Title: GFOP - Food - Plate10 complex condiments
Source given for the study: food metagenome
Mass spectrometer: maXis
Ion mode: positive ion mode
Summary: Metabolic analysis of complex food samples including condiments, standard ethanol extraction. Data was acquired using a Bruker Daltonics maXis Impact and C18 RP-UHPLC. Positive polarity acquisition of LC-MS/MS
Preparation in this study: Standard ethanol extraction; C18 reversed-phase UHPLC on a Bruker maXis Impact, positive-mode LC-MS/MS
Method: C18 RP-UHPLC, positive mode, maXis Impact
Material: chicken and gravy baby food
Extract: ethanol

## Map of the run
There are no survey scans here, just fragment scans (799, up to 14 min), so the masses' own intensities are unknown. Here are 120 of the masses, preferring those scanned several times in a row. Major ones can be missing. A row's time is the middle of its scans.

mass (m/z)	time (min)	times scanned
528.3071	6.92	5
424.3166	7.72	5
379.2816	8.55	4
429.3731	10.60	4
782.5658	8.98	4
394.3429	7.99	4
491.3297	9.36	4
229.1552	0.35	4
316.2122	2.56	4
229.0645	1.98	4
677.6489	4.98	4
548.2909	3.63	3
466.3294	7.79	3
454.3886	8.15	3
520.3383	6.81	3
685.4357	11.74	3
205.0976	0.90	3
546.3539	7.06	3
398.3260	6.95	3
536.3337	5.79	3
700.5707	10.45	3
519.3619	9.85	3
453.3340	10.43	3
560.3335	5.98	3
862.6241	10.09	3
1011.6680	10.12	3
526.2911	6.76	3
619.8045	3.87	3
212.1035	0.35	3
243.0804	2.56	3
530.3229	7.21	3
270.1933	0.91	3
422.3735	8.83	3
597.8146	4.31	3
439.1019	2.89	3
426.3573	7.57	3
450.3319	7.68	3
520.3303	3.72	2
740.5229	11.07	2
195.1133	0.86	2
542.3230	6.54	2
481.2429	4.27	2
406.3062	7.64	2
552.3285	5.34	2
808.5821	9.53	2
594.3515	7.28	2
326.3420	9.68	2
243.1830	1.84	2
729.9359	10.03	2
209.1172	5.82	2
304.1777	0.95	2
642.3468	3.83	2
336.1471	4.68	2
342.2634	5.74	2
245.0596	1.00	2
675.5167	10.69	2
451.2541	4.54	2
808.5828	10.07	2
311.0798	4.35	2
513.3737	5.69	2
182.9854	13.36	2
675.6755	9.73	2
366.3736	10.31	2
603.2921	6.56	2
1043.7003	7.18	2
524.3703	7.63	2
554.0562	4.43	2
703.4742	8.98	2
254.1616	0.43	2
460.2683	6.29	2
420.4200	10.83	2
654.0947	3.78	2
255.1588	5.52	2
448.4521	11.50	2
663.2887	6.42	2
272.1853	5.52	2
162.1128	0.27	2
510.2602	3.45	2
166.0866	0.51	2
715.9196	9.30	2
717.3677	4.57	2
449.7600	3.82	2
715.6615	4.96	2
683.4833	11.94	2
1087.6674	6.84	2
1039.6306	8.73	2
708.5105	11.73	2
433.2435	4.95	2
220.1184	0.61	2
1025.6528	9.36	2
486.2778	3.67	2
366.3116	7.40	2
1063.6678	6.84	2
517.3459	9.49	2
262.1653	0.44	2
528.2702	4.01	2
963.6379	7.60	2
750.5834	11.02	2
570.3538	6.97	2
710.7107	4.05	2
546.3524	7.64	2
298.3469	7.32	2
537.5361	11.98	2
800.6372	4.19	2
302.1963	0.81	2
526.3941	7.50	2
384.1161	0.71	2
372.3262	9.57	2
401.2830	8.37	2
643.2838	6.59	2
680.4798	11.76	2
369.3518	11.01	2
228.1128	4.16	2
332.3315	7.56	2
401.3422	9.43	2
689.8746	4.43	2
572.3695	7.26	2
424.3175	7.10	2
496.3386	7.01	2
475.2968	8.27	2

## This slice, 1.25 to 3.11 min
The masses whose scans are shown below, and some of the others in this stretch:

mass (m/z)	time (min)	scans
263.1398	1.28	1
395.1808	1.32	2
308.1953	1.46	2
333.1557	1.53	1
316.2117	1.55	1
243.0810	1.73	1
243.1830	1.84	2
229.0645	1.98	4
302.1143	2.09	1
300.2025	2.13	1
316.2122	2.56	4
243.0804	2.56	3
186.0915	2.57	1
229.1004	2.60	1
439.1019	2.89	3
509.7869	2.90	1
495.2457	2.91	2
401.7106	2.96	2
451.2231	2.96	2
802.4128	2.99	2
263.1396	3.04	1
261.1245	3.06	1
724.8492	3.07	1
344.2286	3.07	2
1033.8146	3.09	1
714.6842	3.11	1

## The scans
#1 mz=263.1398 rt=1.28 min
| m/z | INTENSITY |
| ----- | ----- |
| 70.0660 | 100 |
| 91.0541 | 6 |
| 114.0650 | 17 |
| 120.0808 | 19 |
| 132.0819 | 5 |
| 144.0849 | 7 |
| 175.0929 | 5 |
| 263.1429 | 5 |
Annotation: Best ion formula, uncertain: C14H19N2O3+. (p = 0.50).
Candidates for C14H18N2O3 [M+H]+, with the chance of each: Prolylyphenylalanine, O=C(O)C(Cc1ccccc1)NC(=O)C1CCCN1, p=50%; not listed, p=50%
Peak formulas, by exact mass: m/z 132.0819 C9H10N+; m/z 120.0808 C8H10N+; m/z 91.0541 C7H7+; m/z 70.0660 C4H8N+

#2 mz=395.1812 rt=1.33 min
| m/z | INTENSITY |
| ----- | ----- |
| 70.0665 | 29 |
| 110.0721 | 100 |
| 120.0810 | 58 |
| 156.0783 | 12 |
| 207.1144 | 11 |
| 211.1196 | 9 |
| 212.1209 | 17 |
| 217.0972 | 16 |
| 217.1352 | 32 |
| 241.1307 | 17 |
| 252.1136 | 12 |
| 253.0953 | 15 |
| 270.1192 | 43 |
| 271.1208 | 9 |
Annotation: Low-mass fragments fit 120.0810 C8H10N+, 70.0665 C4H8N+. Ranked ion formulas (unconfirmed): C19H27N2O7+, score 0.15.

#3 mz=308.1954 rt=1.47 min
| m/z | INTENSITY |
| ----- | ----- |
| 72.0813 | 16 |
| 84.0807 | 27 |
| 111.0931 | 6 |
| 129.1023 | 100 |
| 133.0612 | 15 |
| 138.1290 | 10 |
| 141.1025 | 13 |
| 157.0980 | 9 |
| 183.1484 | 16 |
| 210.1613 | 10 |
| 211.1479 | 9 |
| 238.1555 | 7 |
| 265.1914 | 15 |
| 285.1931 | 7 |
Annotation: Mass differences fit HNCO to 265.1914. Low-mass fragments fit 138.1290 C9H16N+, 111.0931 C6H11N2+, 84.0807 C5H10N+, 72.0813 C4H10N+. Ranked ion formulas (unconfirmed): C16H26N3O3+, score 0.20.

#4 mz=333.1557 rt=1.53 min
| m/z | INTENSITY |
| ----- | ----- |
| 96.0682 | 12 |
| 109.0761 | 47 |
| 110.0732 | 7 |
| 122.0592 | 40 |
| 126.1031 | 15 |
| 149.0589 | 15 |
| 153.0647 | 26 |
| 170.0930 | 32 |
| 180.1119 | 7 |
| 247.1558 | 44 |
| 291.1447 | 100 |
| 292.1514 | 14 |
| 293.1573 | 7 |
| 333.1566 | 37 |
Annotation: Best ion formula, uncertain: C16H21N4O4+. (p = 0.86). Likely class: Carboxylic acids and derivatives.
Peak formulas, by exact mass: m/z 333.1566 C16H21N4O4+ (precursor); m/z 291.1447 C14H19N4O3+ (loss of C2H2O); m/z 247.1558 C13H19N4O+ (loss of C3H2O3); m/z 180.1119 C9H14N3O+; m/z 170.0930 C7H12N3O2+; m/z 153.0647 C7H9N2O2+; m/z 149.0589 C9H9O2+; m/z 126.1031 C6H12N3+; m/z 122.0592 C7H8NO+; m/z 109.0761 C6H9N2+

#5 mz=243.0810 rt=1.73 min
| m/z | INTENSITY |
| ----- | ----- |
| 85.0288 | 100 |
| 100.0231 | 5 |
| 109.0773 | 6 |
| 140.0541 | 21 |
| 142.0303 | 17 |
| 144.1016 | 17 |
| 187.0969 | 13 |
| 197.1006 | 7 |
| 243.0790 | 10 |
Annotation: Low-mass fragments fit 109.0773 C6H9N2+, 85.0288 C4H5O2+.

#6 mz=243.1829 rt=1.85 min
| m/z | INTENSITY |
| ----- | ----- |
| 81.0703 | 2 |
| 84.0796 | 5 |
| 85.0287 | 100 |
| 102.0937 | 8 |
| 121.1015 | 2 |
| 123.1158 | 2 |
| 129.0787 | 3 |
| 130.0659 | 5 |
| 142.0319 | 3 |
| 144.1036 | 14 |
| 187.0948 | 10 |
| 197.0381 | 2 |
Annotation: Low-mass fragments fit 84.0796 C5H10N+.

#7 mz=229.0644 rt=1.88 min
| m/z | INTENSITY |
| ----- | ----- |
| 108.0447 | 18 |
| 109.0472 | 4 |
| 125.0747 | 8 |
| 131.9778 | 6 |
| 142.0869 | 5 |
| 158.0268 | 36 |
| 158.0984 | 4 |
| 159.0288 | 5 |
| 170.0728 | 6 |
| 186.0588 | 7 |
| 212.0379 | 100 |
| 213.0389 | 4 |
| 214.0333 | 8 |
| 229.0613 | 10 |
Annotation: Ion C9H13N2O3S+, likely [M+H]+ of C9H12N2O3S; structure open. (p = 0.92).
Peak formulas, by exact mass: m/z 212.0379 C9H10NO3S+ (loss of NH3); m/z 186.0588 C8H12NO2S+ (loss of HNCO); m/z 158.0268 C6H8NO2S+ (loss of C3H5NO); m/z 142.0869 C7H12NO2+ (loss of C2HNOS); m/z 108.0447 C6H6NO+

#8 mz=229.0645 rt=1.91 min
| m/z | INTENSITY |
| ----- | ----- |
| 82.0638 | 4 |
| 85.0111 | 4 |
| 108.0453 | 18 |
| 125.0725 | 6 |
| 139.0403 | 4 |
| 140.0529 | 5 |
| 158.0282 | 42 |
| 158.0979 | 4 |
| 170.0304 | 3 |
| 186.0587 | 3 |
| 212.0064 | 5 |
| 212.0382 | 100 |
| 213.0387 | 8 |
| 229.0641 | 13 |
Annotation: Ion C9H13N2O3S+, likely [M+H]+ of C9H12N2O3S; structure open. (p = 0.92).
Peak formulas, by exact mass: m/z 229.0641 C9H13N2O3S+ (precursor); m/z 212.0382 C9H10NO3S+ (loss of NH3); m/z 158.0282 C6H8NO2S+ (loss of C3H5NO); m/z 140.0529 C7H10NS+ (loss of C2H3NO3); m/z 108.0453 C6H6NO+

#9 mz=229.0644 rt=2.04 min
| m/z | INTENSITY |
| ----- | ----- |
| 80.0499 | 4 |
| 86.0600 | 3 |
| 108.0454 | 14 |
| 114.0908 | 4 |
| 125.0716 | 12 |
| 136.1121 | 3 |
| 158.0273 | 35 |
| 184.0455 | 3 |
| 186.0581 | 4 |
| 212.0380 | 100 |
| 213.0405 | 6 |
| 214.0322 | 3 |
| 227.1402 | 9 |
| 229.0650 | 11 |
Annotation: Ion C9H13N2O3S+, likely [M+H]+ of C9H12N2O3S; structure open. (p = 0.91).
Peak formulas, by exact mass: m/z 229.0650 C9H13N2O3S+ (precursor); m/z 212.0380 C9H10NO3S+ (loss of NH3); m/z 158.0273 C6H8NO2S+ (loss of C3H5NO); m/z 125.0716 C6H9N2O+; m/z 108.0454 C6H6NO+

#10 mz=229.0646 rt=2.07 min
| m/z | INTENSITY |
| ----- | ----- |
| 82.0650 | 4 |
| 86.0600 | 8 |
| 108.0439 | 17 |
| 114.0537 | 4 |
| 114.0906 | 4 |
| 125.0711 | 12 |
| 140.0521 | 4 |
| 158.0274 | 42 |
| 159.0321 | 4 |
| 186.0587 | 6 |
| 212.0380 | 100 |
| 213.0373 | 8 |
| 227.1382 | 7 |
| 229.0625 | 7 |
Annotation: Ion C9H13N2O3S+, likely [M+H]+ of C9H12N2O3S; structure open. (p = 0.90).
Peak formulas, by exact mass: m/z 229.0625 C9H13N2O3S+ (precursor); m/z 212.0380 C9H10NO3S+ (loss of NH3); m/z 186.0587 C8H12NO2S+ (loss of HNCO); m/z 158.0274 C6H8NO2S+ (loss of C3H5NO); m/z 140.0521 C7H10NS+ (loss of C2H3NO3); m/z 125.0711 C6H9N2O+; m/z 108.0439 C6H6NO+; m/z 86.0600 C4H8NO+; m/z 82.0650 C5H8N+

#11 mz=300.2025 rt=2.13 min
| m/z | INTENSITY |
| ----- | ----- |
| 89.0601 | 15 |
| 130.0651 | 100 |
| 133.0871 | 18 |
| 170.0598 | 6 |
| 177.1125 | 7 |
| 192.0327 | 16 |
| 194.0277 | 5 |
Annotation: Best ion formula, uncertain: C12H30NO7+. This spectrum alone may not be enough to confirm it. (p = 0.57).
Peak formulas, by exact mass: m/z 133.0871 C6H13O3+; m/z 89.0601 C4H9O2+

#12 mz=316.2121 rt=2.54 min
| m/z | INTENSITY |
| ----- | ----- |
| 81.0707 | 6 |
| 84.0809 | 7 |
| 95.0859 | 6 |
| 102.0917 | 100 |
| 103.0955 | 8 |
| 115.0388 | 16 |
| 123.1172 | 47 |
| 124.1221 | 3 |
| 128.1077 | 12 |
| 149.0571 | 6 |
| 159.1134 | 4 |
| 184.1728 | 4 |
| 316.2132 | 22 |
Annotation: Ion C16H30NO5+, likely [M+H]+ of C16H29NO5; structure open. (p = 0.91). Likely class: Fatty Acyls.
Candidates for C16H29NO5 [M+H]+, with the chance of each: COC(=O)CCC(=O)OCCN1C(C)(C)CC(O)CC1(C)C, p=11%; CC1(C)CC(OC(=O)CCCC(=O)O)CC(C)(C)N1CCO (in silico), p=3%; COC(=O)CCC(=O)OC1CC(C)(C)N(CCO)C(C)(C)C1 (in silico), p=3%; not listed, p=83%
Peak formulas, by exact mass: m/z 316.2132 C16H30NO5+ (precursor); m/z 128.1077 C7H14NO+; m/z 123.1172 C9H15+; m/z 115.0388 C5H7O3+; m/z 102.0917 C5H12NO+; m/z 95.0859 C7H11+; m/z 84.0809 C5H10N+; m/z 81.0707 C6H9+

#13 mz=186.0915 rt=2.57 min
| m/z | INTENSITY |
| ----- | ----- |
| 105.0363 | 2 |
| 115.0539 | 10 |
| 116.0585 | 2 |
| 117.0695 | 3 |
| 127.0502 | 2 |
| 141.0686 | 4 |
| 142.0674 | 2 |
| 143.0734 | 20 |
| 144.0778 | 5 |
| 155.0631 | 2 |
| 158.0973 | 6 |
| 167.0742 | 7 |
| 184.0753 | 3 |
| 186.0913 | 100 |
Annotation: Composition C12H12NO+; not identified further. (p = 1.00).
Peak formulas, by exact mass: m/z 186.0913 C12H12NO+ (precursor); m/z 158.0973 C11H12N+ (loss of CO); m/z 141.0686 C11H9+ (loss of CH3NO); m/z 117.0695 C9H9+ (loss of C3H3NO); m/z 115.0539 C9H7+ (loss of C3H5NO)

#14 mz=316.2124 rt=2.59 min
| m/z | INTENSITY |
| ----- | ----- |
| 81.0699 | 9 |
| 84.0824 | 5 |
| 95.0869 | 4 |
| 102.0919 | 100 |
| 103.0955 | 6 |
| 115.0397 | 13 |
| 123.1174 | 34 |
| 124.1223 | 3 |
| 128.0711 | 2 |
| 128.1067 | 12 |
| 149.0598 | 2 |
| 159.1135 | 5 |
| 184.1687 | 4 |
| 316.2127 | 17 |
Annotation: Ion C16H30NO5+, likely [M+H]+ of C16H29NO5; structure open. (p = 0.91). Likely class: Fatty Acyls.
Candidates for C16H29NO5 [M+H]+, with the chance of each: COC(=O)CCC(=O)OCCN1C(C)(C)CC(O)CC1(C)C, p=11%; CC1(C)CC(OC(=O)CCCC(=O)O)CC(C)(C)N1CCO (in silico), p=3%; COC(=O)CCC(=O)OC1CC(C)(C)N(CCO)C(C)(C)C1 (in silico), p=3%; not listed, p=83%
Peak formulas, by exact mass: m/z 316.2127 C16H30NO5+ (precursor); m/z 128.1067 C7H14NO+; m/z 123.1174 C9H15+; m/z 115.0397 C5H7O3+; m/z 102.0919 C5H12NO+; m/z 81.0699 C6H9+

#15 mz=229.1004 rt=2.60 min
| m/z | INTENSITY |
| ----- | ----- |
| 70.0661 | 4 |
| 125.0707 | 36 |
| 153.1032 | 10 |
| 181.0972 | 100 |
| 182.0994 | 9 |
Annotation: Tentatively cyclo(methionylpropyl), CSCCC1NC(=O)C2CCCN2C1=O or a related isomer (C10H16N2O2S, [M+H]+). (p = 0.60).
Peak formulas, by exact mass: m/z 181.0972 C9H13N2O2+ (loss of CH4S); m/z 153.1032 C8H13N2O+ (loss of C2H4OS); m/z 125.0707 C6H9N2O+; m/z 70.0661 C4H8N+

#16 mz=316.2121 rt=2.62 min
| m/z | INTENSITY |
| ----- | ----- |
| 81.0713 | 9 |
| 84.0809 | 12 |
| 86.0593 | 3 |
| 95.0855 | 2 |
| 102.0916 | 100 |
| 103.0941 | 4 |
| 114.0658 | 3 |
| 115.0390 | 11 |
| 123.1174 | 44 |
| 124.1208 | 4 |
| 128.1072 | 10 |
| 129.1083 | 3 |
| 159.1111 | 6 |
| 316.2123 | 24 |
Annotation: Ion C16H30NO5+, likely [M+H]+ of C16H29NO5; structure open. (p = 0.90). Likely class: Fatty Acyls.
Candidates for C16H29NO5 [M+H]+, with the chance of each: COC(=O)CCC(=O)OCCN1C(C)(C)CC(O)CC1(C)C, p=11%; CC1(C)CC(OC(=O)CCCC(=O)O)CC(C)(C)N1CCO (in silico), p=3%; COC(=O)CCC(=O)OC1CC(C)(C)N(CCO)C(C)(C)C1 (in silico), p=3%; not listed, p=83%
Peak formulas, by exact mass: m/z 316.2123 C16H30NO5+ (precursor); m/z 128.1072 C7H14NO+; m/z 123.1174 C9H15+; m/z 115.0390 C5H7O3+; m/z 102.0916 C5H12NO+; m/z 84.0809 C5H10N+

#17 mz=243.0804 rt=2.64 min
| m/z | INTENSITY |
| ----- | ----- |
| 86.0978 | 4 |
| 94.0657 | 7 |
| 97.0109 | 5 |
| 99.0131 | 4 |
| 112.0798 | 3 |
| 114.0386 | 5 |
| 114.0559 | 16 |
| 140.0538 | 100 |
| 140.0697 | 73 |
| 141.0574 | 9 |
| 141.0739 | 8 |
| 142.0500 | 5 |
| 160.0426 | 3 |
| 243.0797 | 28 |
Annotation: Low-mass fragments fit 114.0559 C5H8NO2+, 94.0657 C6H8N+. Ranked ion formulas (unconfirmed): C10H15N2O3S+, score 0.21.

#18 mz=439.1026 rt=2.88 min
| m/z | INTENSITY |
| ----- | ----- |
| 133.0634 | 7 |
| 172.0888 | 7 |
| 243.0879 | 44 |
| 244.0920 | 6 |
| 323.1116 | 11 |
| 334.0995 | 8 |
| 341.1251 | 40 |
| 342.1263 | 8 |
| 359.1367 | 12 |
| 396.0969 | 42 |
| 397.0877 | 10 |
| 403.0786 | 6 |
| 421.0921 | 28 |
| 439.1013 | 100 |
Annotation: Ion C17H20N4O8P+, likely [M+H]+ of C17H19N4O8P; structure open. (p = 0.92).
Candidates for C17H19N4O8P [M+H]+, with the chance of each: Cc1cc2nc3c(O)nc(=O)nc-3n(CC(O)C(O)C3COP(=O)(O)O3)c2cc1C, p=14%; Cc1cc2nc3c(=O)[nH]c(=O)nc-3n(C=CC(O)C(O)COP(=O)(O)O)c2cc1C (in silico), p=5%; Cc1cc2nc3c(=O)[nH]c(=O)nc-3n(CC(O)C3OP(=O)(O)OCC3O)c2cc1C (in silico), p=3%; not listed, p=78%
Peak formulas, by exact mass: m/z 439.1013 C17H20N4O8P+ (precursor); m/z 421.0921 C17H18N4O7P+ (loss of H2O); m/z 403.0786 C17H16N4O6P+ (loss of 2 H2O); m/z 397.0877 C15H18N4O7P+ (loss of C2H2O); m/z 396.0969 C16H19N3O7P+ (loss of HNCO); m/z 359.1367 C17H19N4O5+ (loss of HPO3); m/z 341.1251 C17H17N4O4+ (loss of H3PO4)

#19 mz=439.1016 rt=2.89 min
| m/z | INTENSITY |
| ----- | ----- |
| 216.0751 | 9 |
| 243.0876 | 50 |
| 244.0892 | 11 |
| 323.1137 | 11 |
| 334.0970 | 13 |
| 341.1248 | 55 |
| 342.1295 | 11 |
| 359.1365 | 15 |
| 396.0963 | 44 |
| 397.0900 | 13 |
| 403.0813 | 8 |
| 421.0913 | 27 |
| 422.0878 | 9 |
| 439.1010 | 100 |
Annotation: Composition C17H20N4O8P+; not identified further. (p = 0.99).
Peak formulas, by exact mass: m/z 439.1010 C17H20N4O8P+ (precursor); m/z 421.0913 C17H18N4O7P+ (loss of H2O); m/z 403.0813 C17H16N4O6P+ (loss of 2 H2O); m/z 397.0900 C15H18N4O7P+ (loss of C2H2O); m/z 396.0963 C16H19N3O7P+ (loss of HNCO); m/z 359.1365 C17H19N4O5+ (loss of HPO3); m/z 341.1248 C17H17N4O4+ (loss of H3PO4); m/z 334.0970 C15H17N3O4P+

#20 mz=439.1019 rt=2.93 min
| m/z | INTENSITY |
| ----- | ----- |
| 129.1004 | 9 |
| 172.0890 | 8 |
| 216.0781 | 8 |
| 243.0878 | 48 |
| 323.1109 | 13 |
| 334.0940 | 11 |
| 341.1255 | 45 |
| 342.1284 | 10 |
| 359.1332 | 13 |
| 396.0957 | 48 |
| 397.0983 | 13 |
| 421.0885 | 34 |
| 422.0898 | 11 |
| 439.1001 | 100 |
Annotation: Ion C17H20N4O8P+, likely [M+H]+ of C17H19N4O8P; structure open. (p = 0.92).
Candidates for C17H19N4O8P [M+H]+, with the chance of each: Cc1cc2nc3c(O)nc(=O)nc-3n(CC(O)C(O)C3COP(=O)(O)O3)c2cc1C, p=14%; Cc1cc2nc3c(=O)[nH]c(=O)nc-3n(C=CC(O)C(O)COP(=O)(O)O)c2cc1C (in silico), p=5%; Cc1cc2nc3c(=O)[nH]c(=O)nc-3n(CC(O)C3OP(=O)(O)OCC3O)c2cc1C (in silico), p=3%; not listed, p=78%
Peak formulas, by exact mass: m/z 439.1001 C17H20N4O8P+ (precursor); m/z 421.0885 C17H18N4O7P+ (loss of H2O); m/z 396.0957 C16H19N3O7P+ (loss of HNCO); m/z 359.1332 C17H19N4O5+ (loss of HPO3); m/z 341.1255 C17H17N4O4+ (loss of H3PO4)

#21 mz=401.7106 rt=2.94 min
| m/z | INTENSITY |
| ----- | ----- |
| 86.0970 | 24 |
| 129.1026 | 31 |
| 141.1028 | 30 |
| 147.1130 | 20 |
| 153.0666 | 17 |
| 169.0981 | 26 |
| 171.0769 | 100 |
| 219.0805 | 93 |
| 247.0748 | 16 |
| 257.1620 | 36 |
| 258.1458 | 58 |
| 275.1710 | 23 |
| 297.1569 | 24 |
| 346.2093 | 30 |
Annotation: Low-mass fragments fit 86.0970 C5H12N+.

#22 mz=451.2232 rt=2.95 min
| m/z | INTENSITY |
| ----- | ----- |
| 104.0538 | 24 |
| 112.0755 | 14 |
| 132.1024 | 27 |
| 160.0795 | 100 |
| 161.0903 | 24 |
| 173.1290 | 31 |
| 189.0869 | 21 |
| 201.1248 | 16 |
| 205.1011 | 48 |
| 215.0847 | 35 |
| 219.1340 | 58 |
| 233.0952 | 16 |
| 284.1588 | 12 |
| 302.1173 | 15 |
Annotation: Ion C18H35N4O7S+, likely [M+H]+ of C18H34N4O7S; structure open. (p = 0.95).
Candidates for C18H34N4O7S [M+H]+, with the chance of each: CSCCC(N)C(=O)NC(C(=O)NC(CO)C(=O)NC(CC(C)C)C(=O)O)C(C)O (in silico), p=12%; CCC(C)C(NC(=O)C(CO)NC(=O)C(NC(=O)C(N)CCSC)C(C)O)C(=O)O (in silico), p=6%; not listed, p=82%
Peak formulas, by exact mass: m/z 302.1173 C12H20N3O4S+; m/z 284.1588 C13H22N3O4+; m/z 219.1340 C9H19N2O4+; m/z 201.1248 C9H17N2O3+; m/z 189.0869 C7H13N2O4+; m/z 173.1290 C8H17N2O2+; m/z 160.0795 C7H14NOS+; m/z 132.1024 C6H14NO2+; m/z 112.0755 C6H10NO+; m/z 104.0538 C4H10NS+

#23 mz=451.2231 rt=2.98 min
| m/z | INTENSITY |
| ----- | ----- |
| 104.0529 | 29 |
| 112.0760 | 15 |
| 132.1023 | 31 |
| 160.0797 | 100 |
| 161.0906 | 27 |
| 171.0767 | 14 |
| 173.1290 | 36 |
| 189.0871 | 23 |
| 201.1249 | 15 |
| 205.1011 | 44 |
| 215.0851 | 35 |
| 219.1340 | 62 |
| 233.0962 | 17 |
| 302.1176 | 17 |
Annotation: Ion C18H35N4O7S+, likely [M+H]+ of C18H34N4O7S; structure open. (p = 0.95).
Candidates for C18H34N4O7S [M+H]+, with the chance of each: CSCCC(N)C(=O)NC(C(=O)NC(CO)C(=O)NC(CC(C)C)C(=O)O)C(C)O (in silico), p=12%; CCC(C)C(NC(=O)C(CO)NC(=O)C(NC(=O)C(N)CCSC)C(C)O)C(=O)O (in silico), p=6%; not listed, p=82%
Peak formulas, by exact mass: m/z 302.1176 C12H20N3O4S+; m/z 219.1340 C9H19N2O4+; m/z 201.1249 C9H17N2O3+; m/z 189.0871 C7H13N2O4+; m/z 173.1290 C8H17N2O2+; m/z 171.0767 C7H11N2O3+; m/z 160.0797 C7H14NOS+; m/z 132.1023 C6H14NO2+; m/z 112.0760 C6H10NO+; m/z 104.0529 C4H10NS+

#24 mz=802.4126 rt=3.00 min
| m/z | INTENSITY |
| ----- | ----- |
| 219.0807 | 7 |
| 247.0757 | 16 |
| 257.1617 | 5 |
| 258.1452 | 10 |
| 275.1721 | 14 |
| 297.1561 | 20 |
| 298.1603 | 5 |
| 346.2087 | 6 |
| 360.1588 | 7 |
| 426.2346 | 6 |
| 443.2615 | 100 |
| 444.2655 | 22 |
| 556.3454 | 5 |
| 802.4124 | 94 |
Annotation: Ion C34H60N9O11S+, likely [M+H]+ of C34H59N9O11S; structure open. (p = 0.84). Likely class: Polypeptides. A better scan would help confirm this.
Candidates for C34H59N9O11S [M+H]+, with the chance of each: CCC(C)C(NC(=O)C(CCSC)NC(=O)C(N)CC(=O)O)C(=O)N1CCCC1C(=O)NC(C)C(=O)NC(CCC(N)=O)C(=O)NC(CCCCN)C(=O)O, p=43%; not listed, p=57%
Peak formulas, by exact mass: m/z 802.4124 C34H60N9O11S+ (precursor); m/z 257.1617 C11H21N4O3+

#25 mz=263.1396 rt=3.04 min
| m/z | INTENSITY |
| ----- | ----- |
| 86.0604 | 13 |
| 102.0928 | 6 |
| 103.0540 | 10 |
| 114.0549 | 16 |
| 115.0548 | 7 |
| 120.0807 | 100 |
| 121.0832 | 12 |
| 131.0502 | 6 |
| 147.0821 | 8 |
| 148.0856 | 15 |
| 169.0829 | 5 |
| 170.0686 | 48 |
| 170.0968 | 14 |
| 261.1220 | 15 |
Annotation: Ion C14H19N2O3+, likely [M+H]+ of C14H18N2O3; structure open. (p = 0.76). Likely class: Carboxylic acids and derivatives.
Peak formulas, by exact mass: m/z 170.0968 C12H12N+ (loss of C2H7NO3); m/z 131.0502 C9H7O+; m/z 120.0807 C8H10N+; m/z 115.0548 C9H7+; m/z 114.0549 C5H8NO2+; m/z 103.0540 C8H7+; m/z 102.0928 C5H12NO+; m/z 86.0604 C4H8NO+

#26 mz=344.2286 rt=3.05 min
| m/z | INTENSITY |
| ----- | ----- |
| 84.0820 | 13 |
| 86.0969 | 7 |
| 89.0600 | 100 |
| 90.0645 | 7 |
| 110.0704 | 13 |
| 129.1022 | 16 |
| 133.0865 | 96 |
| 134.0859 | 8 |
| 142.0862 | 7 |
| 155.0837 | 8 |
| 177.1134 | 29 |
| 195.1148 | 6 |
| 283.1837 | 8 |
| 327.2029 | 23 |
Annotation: C14H30O8, seen as [M+NH4]+; assigned to heptaethylene glycol, OCCOCCOCCOCCOCCOCCOCCO. (p = 0.91). Likely class: Organooxygen compounds.
Candidates for C14H30O8 [M+NH4]+, with the chance of each: heptaethylene glycol, OCCOCCOCCOCCOCCOCCOCCO, p=91%; not listed, p=9%
Peak formulas, by exact mass: m/z 327.2029 C14H31O8+ (loss of NH3); m/z 177.1134 C8H17O4+ (piece *CCOCCOCCOCCO); m/z 133.0865 C6H13O3+ (piece *CCOCCOCCO); m/z 89.0600 C4H9O2+ (piece *CCOCCO)

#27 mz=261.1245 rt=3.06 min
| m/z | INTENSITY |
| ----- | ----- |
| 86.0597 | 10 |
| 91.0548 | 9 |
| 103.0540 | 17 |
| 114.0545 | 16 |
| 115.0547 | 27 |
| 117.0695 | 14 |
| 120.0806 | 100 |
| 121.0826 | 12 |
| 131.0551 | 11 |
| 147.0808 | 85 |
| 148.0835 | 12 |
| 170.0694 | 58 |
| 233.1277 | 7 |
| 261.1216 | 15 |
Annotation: Ion C14H17N2O3+, likely [M+H]+ of C14H16N2O3; structure open. (p = 0.76).
Candidates for C14H16N2O3 [M+H]+, with the chance of each: cyclo(Phe-4-Hyp), O=C1C(Cc2ccccc2)N=C(O)C2CC(O)CN12, p=13%; not listed, p=87%
Peak formulas, by exact mass: m/z 261.1216 C14H17N2O3+ (precursor); m/z 233.1277 C13H17N2O2+ (loss of CO); m/z 147.0808 C10H11O+; m/z 120.0806 C8H10N+; m/z 117.0695 C9H9+; m/z 115.0547 C9H7+; m/z 114.0545 C5H8NO2+; m/z 103.0540 C8H7+; m/z 91.0548 C7H7+; m/z 86.0597 C4H8NO+

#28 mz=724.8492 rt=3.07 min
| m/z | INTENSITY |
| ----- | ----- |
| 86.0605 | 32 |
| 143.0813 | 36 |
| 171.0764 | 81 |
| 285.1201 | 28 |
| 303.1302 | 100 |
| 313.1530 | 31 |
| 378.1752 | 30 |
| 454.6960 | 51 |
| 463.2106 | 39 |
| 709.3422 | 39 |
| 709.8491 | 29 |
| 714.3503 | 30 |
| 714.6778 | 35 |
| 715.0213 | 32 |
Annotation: Low-mass fragments fit 86.0605 C4H8NO+.

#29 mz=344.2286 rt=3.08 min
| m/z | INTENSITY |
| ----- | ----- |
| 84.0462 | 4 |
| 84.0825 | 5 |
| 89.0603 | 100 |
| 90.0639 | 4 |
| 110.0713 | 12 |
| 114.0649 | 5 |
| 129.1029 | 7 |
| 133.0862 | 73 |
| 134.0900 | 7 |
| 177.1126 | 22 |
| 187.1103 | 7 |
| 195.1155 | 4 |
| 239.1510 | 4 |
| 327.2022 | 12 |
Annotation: C14H30O8, seen as [M+NH4]+; assigned to heptaethylene glycol, OCCOCCOCCOCCOCCOCCOCCO. (p = 0.93). Likely class: Organooxygen compounds.
Candidates for C14H30O8 [M+NH4]+, with the chance of each: heptaethylene glycol, OCCOCCOCCOCCOCCOCCOCCO, p=93%; not listed, p=7%
Peak formulas, by exact mass: m/z 327.2022 C14H31O8+ (loss of NH3); m/z 187.1103 C13H15O+; m/z 177.1126 C8H17O4+ (piece *CCOCCOCCOCCO); m/z 133.0862 C6H13O3+ (piece *CCOCCOCCO); m/z 89.0603 C4H9O2+ (piece *CCOCCO)

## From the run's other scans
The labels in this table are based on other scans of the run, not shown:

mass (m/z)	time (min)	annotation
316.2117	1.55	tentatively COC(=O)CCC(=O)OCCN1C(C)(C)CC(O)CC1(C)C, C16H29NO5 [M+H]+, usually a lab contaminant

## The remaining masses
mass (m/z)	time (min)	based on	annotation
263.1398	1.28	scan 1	tentatively C14H19N2O3+
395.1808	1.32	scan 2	not assigned
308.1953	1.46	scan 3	not assigned
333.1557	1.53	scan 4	tentatively C16H21N4O4+
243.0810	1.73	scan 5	not assigned
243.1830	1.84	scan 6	not assigned
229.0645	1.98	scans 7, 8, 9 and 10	probably C9H12N2O3S [M+H]+
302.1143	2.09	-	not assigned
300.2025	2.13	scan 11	tentatively C12H30NO7+
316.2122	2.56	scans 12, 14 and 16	probably C16H29NO5 [M+H]+
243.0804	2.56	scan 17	not assigned
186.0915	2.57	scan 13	C12H12NO+
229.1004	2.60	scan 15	tentatively cyclo(methionylpropyl) or an isomer, C10H16N2O2S [M+H]+
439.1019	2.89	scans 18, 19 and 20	probably C17H19N4O8P [M+H]+
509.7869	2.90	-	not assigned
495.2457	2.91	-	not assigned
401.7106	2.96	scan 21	not assigned
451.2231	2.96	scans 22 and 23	probably C18H34N4O7S [M+H]+
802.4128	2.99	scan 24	probably C34H59N9O11S [M+H]+
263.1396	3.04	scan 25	probably C14H18N2O3 [M+H]+
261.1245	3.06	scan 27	probably C14H16N2O3 [M+H]+
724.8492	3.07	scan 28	not assigned
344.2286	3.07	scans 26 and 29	heptaethylene glycol, C14H30O8 [M+NH4]+, usually a lab contaminant
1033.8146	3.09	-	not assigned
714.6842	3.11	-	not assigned